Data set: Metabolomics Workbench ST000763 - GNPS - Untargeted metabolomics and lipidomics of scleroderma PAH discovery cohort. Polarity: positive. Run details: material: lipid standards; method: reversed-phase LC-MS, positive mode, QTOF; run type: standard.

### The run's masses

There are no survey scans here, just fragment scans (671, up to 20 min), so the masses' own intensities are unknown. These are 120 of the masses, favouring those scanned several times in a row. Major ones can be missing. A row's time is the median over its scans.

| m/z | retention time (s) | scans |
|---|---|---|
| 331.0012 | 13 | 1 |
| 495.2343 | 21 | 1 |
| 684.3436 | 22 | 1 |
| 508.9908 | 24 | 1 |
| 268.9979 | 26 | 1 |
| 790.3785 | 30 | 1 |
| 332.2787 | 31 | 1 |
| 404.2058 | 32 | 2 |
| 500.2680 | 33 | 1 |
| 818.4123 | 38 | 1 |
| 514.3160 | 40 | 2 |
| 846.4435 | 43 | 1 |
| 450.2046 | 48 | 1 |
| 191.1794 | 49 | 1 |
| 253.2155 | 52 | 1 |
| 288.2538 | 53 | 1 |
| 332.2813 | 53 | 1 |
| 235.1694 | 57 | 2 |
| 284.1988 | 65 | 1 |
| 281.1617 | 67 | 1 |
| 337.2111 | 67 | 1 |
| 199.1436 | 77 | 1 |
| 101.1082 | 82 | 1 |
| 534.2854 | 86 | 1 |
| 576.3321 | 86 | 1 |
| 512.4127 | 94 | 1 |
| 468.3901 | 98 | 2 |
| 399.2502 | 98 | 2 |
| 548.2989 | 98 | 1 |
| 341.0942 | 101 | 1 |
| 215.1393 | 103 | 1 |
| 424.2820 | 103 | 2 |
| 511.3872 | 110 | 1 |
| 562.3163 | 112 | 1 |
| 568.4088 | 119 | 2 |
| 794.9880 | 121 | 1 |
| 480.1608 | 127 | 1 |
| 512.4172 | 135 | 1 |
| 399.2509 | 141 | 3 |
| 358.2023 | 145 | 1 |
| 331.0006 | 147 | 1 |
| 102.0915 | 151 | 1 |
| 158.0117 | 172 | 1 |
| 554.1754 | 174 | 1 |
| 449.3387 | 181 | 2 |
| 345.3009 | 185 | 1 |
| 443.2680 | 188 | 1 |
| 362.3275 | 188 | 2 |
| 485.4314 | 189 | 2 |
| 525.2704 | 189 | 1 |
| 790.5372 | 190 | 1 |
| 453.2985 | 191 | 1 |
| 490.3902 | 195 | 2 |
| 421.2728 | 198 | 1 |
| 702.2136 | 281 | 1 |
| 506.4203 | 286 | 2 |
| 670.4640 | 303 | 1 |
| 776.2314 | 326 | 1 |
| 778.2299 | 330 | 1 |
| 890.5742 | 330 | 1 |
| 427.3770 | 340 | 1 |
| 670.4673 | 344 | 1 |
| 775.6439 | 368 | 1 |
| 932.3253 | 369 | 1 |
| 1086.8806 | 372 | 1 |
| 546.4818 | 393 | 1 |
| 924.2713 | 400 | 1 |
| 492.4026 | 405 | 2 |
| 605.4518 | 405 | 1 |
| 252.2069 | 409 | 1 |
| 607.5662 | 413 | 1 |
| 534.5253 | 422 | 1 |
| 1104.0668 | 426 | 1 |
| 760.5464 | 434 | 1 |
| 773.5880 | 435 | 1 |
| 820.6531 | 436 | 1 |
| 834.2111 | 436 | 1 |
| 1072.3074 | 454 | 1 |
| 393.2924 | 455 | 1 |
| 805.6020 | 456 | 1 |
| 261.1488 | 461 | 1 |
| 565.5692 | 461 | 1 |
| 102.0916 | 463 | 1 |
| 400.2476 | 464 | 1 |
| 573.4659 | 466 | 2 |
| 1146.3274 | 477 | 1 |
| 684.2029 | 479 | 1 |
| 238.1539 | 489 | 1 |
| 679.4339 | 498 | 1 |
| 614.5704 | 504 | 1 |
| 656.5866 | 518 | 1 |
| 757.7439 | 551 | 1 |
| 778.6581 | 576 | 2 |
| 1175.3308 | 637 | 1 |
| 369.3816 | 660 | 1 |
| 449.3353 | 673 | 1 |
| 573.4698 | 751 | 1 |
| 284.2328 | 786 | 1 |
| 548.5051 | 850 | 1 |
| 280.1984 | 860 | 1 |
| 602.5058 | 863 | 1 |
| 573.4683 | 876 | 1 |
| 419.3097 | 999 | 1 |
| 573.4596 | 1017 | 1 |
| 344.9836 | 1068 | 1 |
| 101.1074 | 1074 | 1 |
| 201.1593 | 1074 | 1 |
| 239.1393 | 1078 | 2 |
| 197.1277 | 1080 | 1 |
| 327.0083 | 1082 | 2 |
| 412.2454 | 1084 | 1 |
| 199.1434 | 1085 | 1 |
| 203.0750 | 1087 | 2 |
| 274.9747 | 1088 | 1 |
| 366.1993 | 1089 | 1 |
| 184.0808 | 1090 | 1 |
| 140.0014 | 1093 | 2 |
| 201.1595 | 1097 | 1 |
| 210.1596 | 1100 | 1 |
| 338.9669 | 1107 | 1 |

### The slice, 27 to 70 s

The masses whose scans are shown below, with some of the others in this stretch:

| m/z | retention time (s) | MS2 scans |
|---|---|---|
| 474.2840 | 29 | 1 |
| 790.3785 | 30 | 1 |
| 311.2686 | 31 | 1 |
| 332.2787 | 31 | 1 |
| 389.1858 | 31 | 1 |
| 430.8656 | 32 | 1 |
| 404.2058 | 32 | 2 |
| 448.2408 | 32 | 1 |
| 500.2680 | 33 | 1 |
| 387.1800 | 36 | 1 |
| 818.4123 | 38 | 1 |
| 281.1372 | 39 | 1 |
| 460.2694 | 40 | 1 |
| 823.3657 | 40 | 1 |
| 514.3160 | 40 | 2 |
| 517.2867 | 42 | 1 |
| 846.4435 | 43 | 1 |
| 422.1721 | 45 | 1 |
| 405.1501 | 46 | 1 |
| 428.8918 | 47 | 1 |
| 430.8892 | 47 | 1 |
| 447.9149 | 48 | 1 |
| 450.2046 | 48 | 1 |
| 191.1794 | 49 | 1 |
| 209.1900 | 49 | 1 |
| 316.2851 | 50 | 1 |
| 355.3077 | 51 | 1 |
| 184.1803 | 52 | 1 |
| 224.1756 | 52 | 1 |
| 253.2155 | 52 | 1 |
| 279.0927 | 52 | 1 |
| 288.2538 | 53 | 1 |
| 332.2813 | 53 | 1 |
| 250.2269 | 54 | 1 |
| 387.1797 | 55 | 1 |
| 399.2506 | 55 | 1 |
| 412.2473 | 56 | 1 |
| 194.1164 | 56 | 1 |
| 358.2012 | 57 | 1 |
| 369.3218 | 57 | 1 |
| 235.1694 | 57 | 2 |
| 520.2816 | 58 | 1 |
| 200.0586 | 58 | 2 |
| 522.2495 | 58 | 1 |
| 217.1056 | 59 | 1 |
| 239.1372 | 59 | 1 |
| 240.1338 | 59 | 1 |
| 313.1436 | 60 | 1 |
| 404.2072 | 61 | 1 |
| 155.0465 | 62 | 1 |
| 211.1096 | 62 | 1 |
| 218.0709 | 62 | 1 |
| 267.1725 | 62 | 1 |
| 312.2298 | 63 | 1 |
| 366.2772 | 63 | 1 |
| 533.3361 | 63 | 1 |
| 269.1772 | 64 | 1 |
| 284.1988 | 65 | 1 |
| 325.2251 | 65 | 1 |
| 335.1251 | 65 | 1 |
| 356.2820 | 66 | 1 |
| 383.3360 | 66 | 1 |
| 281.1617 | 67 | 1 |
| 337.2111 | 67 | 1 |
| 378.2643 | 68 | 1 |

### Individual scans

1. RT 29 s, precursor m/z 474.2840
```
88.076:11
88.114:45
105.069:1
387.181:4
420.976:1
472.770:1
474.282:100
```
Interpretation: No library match. Formula candidates: C27H40NO6+ 0.29. Small ions: 88.114 C5H14N+, 88.076 C4H10NO+.

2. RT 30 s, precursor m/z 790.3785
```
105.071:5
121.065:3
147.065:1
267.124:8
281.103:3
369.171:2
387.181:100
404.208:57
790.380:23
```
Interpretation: Best ion formula, uncertain: C44H56NO12+. This ion alone may not settle the call. Estimated probability 0.70.
Fragment ions: m/z 105.071 C8H9+; m/z 267.124 C14H19O5+; m/z 387.181 C22H27O6+; m/z 404.208 C22H30NO6+; m/z 790.380 C44H56NO12+ (precursor)

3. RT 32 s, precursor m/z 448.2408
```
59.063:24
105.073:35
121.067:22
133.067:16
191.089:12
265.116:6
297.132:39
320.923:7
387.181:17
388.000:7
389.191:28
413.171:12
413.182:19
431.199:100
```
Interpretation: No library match. Formula candidates: C27H34N3OS+ 0.11.

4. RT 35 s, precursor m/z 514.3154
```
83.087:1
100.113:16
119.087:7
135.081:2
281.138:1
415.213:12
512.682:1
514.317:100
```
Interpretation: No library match. Formula candidates: C30H44NO6+ 0.27. Small ions: 100.113 C6H14N+.

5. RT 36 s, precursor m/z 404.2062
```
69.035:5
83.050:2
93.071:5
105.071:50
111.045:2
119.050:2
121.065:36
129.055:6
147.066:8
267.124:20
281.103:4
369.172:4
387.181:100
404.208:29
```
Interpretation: Likely formula C22H26O6 ([M+NH4]+, ion C22H30NO6+). Estimated probability 0.99.
Fragment ions: m/z 93.071 C7H9+; m/z 105.071 C8H9+; m/z 121.065 C8H9O+; m/z 129.055 C6H9O3+; m/z 147.066 C6H11O4+; m/z 267.124 C14H19O5+; m/z 281.103 C14H17O6+; m/z 369.172 C22H25O5+ (loss of H2O + NH3); m/z 387.181 C22H27O6+ (loss of NH3); m/z 404.208 C22H30NO6+ (precursor)
Possible structures for C22H26O6 [M+NH4]+ (probability): Cc1ccc(C2OC3COC(c4ccc(C)cc4)OC3C(C(O)CO)O2)cc1, p=0.47; Cc1cccc(C2OC3COC(c4cccc(C)c4)OC3C(C(O)CO)O2)c1, p=0.06; Cc1ccccc1C1OC2COC(c3ccccc3C)OC2C(C(O)CO)O1, p=0.05; Cc1ccc(C2OCC(C3OC(c4ccc(C)cc4)OC3C(O)CO)O2)cc1, p=0.04; something else, p=0.38

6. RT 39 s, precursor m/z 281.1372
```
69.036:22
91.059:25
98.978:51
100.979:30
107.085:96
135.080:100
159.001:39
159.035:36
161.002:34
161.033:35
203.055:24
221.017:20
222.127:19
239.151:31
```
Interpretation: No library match. Formula: undetermined. Mass differences fit C6H10O4 to 135.080.

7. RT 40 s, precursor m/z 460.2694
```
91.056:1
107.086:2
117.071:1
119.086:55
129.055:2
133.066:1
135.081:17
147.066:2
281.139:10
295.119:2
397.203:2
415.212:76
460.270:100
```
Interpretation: Best ion formula, uncertain: C26H38NO6+. Estimated probability 0.59.
Fragment ions: m/z 119.086 C9H11+; m/z 135.081 C9H11O+; m/z 281.139 C15H21O5+; m/z 415.212 C24H31O6+ (loss of C2H7N); m/z 460.270 C26H38NO6+ (precursor)

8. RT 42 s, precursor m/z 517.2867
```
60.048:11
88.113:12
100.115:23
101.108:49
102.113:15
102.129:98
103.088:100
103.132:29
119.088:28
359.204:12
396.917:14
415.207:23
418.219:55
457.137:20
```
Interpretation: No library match. Formula: undetermined. Small ions: 103.088 C4H11N2O+, 102.129 C6H16N+, 101.108 C5H13N2+, 88.113 C5H14N+.

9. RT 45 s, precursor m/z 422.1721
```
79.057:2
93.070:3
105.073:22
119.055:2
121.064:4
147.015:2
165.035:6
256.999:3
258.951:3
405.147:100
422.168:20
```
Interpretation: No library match. Formula candidates: C20H28N3O5S+ 0.39. Mass differences fit NH3 to 405.147.

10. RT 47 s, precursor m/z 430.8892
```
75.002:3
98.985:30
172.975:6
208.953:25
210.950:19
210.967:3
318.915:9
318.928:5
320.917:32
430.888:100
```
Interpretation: Reads as inorganic or metal-containing ion. Estimated probability 0.80.

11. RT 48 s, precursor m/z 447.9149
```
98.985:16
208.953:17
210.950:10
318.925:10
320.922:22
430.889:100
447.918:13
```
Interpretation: Reads as inorganic or metal-containing ion. Estimated probability 0.80.

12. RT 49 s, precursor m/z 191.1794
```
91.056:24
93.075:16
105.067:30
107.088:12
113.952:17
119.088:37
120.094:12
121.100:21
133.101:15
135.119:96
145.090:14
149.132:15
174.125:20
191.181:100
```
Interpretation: Composition C14H23+; not identified further. A better scan would help confirm this.

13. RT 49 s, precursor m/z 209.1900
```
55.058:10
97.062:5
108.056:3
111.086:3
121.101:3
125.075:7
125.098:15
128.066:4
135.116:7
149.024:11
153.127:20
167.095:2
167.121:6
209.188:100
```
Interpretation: Best ion formula, uncertain: C14H25O+.

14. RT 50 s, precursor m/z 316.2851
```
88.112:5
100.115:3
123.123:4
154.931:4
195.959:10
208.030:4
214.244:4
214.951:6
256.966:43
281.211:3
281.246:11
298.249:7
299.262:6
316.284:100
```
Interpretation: Best ion formula, uncertain: C18H38NO3+.

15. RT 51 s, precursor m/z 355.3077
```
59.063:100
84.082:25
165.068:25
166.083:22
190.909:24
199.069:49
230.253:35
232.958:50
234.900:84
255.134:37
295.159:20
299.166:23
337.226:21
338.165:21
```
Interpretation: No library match. Formula: undetermined. Small ions: 84.082 C5H10N+.

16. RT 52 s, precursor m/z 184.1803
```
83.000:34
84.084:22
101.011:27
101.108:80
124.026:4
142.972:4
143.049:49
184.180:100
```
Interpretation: Best ion formula, uncertain: C10H22N3+. This ion alone may not settle the call.

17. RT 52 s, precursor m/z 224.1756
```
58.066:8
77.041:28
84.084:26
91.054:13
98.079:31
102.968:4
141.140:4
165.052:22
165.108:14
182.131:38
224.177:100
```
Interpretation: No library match. Formula: undetermined. Mass differences fit C3H6 to 182.131. Small ions: 141.140 C8H17N2+, 58.066 C3H8N+.

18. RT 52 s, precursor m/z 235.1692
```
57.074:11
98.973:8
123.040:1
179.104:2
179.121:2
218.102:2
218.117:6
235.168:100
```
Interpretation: Best ion formula, uncertain: C15H23O2+.

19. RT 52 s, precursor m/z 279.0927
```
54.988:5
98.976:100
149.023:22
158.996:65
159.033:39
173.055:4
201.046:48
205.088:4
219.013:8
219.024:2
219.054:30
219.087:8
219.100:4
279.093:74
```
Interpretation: Reads as metal adduct ion. Estimated probability 0.56.

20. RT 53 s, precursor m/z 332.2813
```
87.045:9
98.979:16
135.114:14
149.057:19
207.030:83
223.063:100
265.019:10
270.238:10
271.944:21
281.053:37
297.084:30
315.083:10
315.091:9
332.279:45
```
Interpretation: Reads as siloxane background ion. Estimated probability 0.95.

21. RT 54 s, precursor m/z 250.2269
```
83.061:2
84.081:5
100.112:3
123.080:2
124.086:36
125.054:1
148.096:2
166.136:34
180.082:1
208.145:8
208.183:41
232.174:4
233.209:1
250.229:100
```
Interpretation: Likely formula C15H27N3 ([M+H]+, ion C15H28N3+). Estimated probability 0.86.
Fragment ions: m/z 83.061 C4H7N2+; m/z 84.081 C5H10N+; m/z 100.112 C6H14N+; m/z 124.086 C6H10N3+; m/z 208.183 C12H22N3+ (loss of C3H6); m/z 250.229 C15H28N3+ (precursor)

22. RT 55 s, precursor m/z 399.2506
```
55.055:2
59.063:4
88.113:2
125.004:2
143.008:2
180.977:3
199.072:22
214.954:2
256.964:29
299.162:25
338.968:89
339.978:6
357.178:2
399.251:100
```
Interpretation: Best ion formula, uncertain: C18H40O7P+.

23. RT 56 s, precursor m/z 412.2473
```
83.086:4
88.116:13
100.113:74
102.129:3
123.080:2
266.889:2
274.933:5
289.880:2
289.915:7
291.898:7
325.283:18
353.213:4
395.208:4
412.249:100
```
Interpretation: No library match. Formula candidates: C25H34NO4+ 0.22. Small ions: 100.113 C6H14N+, 83.086 C6H11+.

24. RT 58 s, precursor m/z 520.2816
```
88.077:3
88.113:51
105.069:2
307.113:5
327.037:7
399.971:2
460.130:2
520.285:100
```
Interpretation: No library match. Formula: undetermined. Small ions: 88.113 C5H14N+, 88.077 C4H10NO+.

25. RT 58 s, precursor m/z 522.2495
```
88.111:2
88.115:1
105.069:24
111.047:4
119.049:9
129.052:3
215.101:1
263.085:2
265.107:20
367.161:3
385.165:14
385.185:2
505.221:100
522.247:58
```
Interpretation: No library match. Formula: undetermined. Mass differences fit NH3 to 505.221.

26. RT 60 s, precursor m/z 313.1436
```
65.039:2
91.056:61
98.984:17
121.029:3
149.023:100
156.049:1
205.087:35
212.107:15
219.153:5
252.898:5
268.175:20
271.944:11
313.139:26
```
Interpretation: [M+H]+ of C19H20O4; probably Benzyl butyl phthalate, CCCCOC(=O)c1ccccc1C(=O)OCc1ccccc1 or a near isomer. Estimated probability 0.88.
Fragment ions: m/z 91.056 C7H7+; m/z 149.023 C8H5O3+; m/z 205.087 C12H13O3+

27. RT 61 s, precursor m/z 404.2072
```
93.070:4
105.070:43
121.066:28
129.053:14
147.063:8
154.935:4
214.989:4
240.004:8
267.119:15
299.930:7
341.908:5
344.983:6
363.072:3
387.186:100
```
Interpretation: Best ion formula, uncertain: C22H30NO6+. This ion alone may not settle the call.

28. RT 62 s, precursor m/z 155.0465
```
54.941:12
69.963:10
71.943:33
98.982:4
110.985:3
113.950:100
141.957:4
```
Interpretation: Reads as inorganic or metal-containing ion. Estimated probability 0.80.

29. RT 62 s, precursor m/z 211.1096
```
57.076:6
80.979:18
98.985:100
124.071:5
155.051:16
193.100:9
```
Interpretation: Tentatively Di-n-butyl phosphate, CCCCOP(=O)(O)OCCCC or a related isomer (C8H19O4P, [M+H]+). Estimated probability 0.62. Class: Organic phosphoric acids and derivatives.
Fragment ions: m/z 98.985 H4O4P+; m/z 193.100 C8H18O3P+ (loss of H2O)
Possible structures for C8H19O4P [M+H]+ (probability): Di-n-butyl phosphate, CCCCOP(=O)(O)OCCCC, p=0.47; bis(2-methylpropyl) hydrogen phosphate, CC(C)COP(=O)(O)OCC(C)C, p=0.09; something else, p=0.44

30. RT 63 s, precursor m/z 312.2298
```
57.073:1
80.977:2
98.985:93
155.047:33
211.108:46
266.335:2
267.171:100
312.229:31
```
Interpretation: Likely formula C14H31O4P ([M+NH4]+, ion C14H35NO4P+). Estimated probability 0.71. Class: Organic phosphoric acids and derivatives.
Fragment ions: m/z 98.985 H4O4P+; m/z 155.047 C4H12O4P+; m/z 211.108 C8H20O4P+; m/z 267.171 C12H28O4P+ (loss of C2H7N); m/z 312.229 C14H35NO4P+ (precursor)
Possible structures for C14H31O4P [M+NH4]+ (probability): dibutyl hexyl phosphate, CCCCCCOP(=O)(OCCCC)OCCCC, p=0.11; butyl ethyl octyl phosphate, CCCCCCCCOP(=O)(OCC)OCCCC, p=0.04; something else, p=0.85

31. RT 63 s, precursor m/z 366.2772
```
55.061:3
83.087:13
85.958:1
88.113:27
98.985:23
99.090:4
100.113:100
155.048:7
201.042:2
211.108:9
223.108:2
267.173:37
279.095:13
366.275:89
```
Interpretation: Best ion formula, uncertain: C18H41NO4P+. Estimated probability 0.69. Class: Organic phosphoric acids and derivatives.
Fragment ions: m/z 83.087 C6H11+; m/z 88.113 C5H14N+; m/z 98.985 H4O4P+; m/z 100.113 C6H14N+; m/z 211.108 C8H20O4P+; m/z 267.173 C12H28O4P+ (loss of C6H13N); m/z 366.275 C18H41NO4P+ (precursor)

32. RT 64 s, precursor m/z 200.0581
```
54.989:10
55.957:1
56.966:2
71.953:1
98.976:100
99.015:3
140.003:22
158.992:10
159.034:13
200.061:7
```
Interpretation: Probably not a sample metabolite as such: calcium adduct ion, CaC7H14NO3+. Estimated probability 0.58.

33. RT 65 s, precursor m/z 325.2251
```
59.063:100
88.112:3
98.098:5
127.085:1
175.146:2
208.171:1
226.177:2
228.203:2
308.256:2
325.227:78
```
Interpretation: Composition C14H34N2O4P+; not identified further. This ion alone may not settle the call. Some main peaks are unassigned, so the spectrum may be mixed.

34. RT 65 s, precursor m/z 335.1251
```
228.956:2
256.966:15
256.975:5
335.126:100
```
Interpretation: Composition C19H20NaO4+; not identified further. This ion alone may not settle the call.

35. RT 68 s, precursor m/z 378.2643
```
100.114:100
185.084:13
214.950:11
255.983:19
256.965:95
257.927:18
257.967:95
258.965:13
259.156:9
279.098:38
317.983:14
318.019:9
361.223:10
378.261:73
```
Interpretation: Best ion formula, uncertain: C22H36NO4+. A better scan would help confirm this. Some main peaks are unassigned, so the spectrum may be mixed.

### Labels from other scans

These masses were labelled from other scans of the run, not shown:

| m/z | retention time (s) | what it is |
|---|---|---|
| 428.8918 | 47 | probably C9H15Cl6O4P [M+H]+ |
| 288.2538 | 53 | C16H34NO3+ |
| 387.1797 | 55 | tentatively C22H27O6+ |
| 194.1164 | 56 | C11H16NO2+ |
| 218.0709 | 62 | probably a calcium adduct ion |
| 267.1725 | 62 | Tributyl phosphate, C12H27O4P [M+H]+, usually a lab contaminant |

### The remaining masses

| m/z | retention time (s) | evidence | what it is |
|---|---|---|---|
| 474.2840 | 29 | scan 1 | unknown |
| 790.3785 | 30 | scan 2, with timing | probably [2M+NH4]+ of the molecule that gives 404.2058 (C22H26O6) |
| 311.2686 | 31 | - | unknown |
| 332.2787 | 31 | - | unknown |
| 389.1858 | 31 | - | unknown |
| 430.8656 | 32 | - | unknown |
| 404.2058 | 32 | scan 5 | probably C22H26O6 [M+NH4]+ |
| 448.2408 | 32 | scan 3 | unknown |
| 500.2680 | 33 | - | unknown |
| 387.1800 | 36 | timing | probably [M+H]+ of the molecule that gives 404.2058 (C22H26O6) |
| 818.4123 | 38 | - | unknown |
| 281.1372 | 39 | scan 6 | unknown |
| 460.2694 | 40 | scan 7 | tentatively C26H38NO6+ |
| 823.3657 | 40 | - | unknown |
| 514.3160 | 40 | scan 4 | unknown |
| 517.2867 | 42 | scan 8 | unknown |
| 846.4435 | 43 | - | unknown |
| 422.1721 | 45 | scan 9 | unknown |
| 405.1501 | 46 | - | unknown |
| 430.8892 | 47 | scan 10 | probably an inorganic or metal-containing ion |
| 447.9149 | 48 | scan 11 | probably an inorganic or metal-containing ion |
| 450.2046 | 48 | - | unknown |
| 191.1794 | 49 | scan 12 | probably C14H23+ |
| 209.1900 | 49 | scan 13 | tentatively C14H25O+ |
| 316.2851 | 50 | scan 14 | tentatively C18H38NO3+ |
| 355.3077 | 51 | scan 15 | unknown |
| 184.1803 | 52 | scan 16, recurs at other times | tentatively C10H22N3+ (perhaps background, or a peak's tail) |
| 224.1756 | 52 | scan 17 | unknown |
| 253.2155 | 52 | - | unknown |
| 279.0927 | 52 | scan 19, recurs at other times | probably a metal adduct ion (perhaps background, or a peak's tail) |
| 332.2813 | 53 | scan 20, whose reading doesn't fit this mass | unknown |
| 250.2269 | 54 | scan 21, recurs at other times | probably C15H27N3 [M+H]+ (perhaps background, or a peak's tail) |
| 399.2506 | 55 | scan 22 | tentatively C18H40O7P+ |
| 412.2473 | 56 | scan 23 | unknown |
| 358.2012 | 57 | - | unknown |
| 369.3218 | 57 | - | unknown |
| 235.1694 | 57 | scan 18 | tentatively C15H23O2+ |
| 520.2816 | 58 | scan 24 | unknown |
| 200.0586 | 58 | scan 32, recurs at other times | probably a calcium adduct ion (perhaps background, or a peak's tail) |
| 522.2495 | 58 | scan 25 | unknown |
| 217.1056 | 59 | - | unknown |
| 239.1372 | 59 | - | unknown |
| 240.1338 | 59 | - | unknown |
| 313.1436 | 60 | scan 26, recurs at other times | likely Benzyl butyl phthalate or an isomer, C19H20O4 [M+H]+, usually a lab contaminant (perhaps background, or a peak's tail) |
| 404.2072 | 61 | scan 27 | tentatively C22H30NO6+ |
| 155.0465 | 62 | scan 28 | probably an inorganic or metal-containing ion |
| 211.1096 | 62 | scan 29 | tentatively Di-n-butyl phosphate or an isomer, C8H19O4P [M+H]+, usually a lab contaminant |
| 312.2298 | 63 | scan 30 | probably C14H31O4P [M+NH4]+ |
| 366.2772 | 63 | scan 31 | tentatively C18H41NO4P+ |
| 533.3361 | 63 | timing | probably [2M+H]+ of the molecule that gives 267.1725 (Tributyl phosphate), usually a lab contaminant |
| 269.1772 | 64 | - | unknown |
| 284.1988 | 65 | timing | probably [M+NH4]+ of the molecule that gives 267.1725 (Tributyl phosphate), usually a lab contaminant |
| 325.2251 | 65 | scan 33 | probably C14H34N2O4P+ (the spectrum may be mixed) |
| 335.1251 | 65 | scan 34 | probably C19H20NaO4+ |
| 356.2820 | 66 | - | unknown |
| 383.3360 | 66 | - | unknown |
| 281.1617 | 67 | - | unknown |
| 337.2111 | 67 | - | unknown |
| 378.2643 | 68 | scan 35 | tentatively C22H36NO4+ (the spectrum may be mixed) |

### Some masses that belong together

- At 32 s, 3 masses probably come from one molecule, C22H26O6: 404.2058 [M+NH4]+, 387.1800 [M+H]+ and 790.3785 [2M+NH4]+.
- At 62 s, 3 masses probably come from one molecule, Tributyl phosphate (C12H27O4P), usually a lab contaminant: 267.1725 [M+H]+, 284.1988 [M+NH4]+ and 533.3361 [2M+H]+.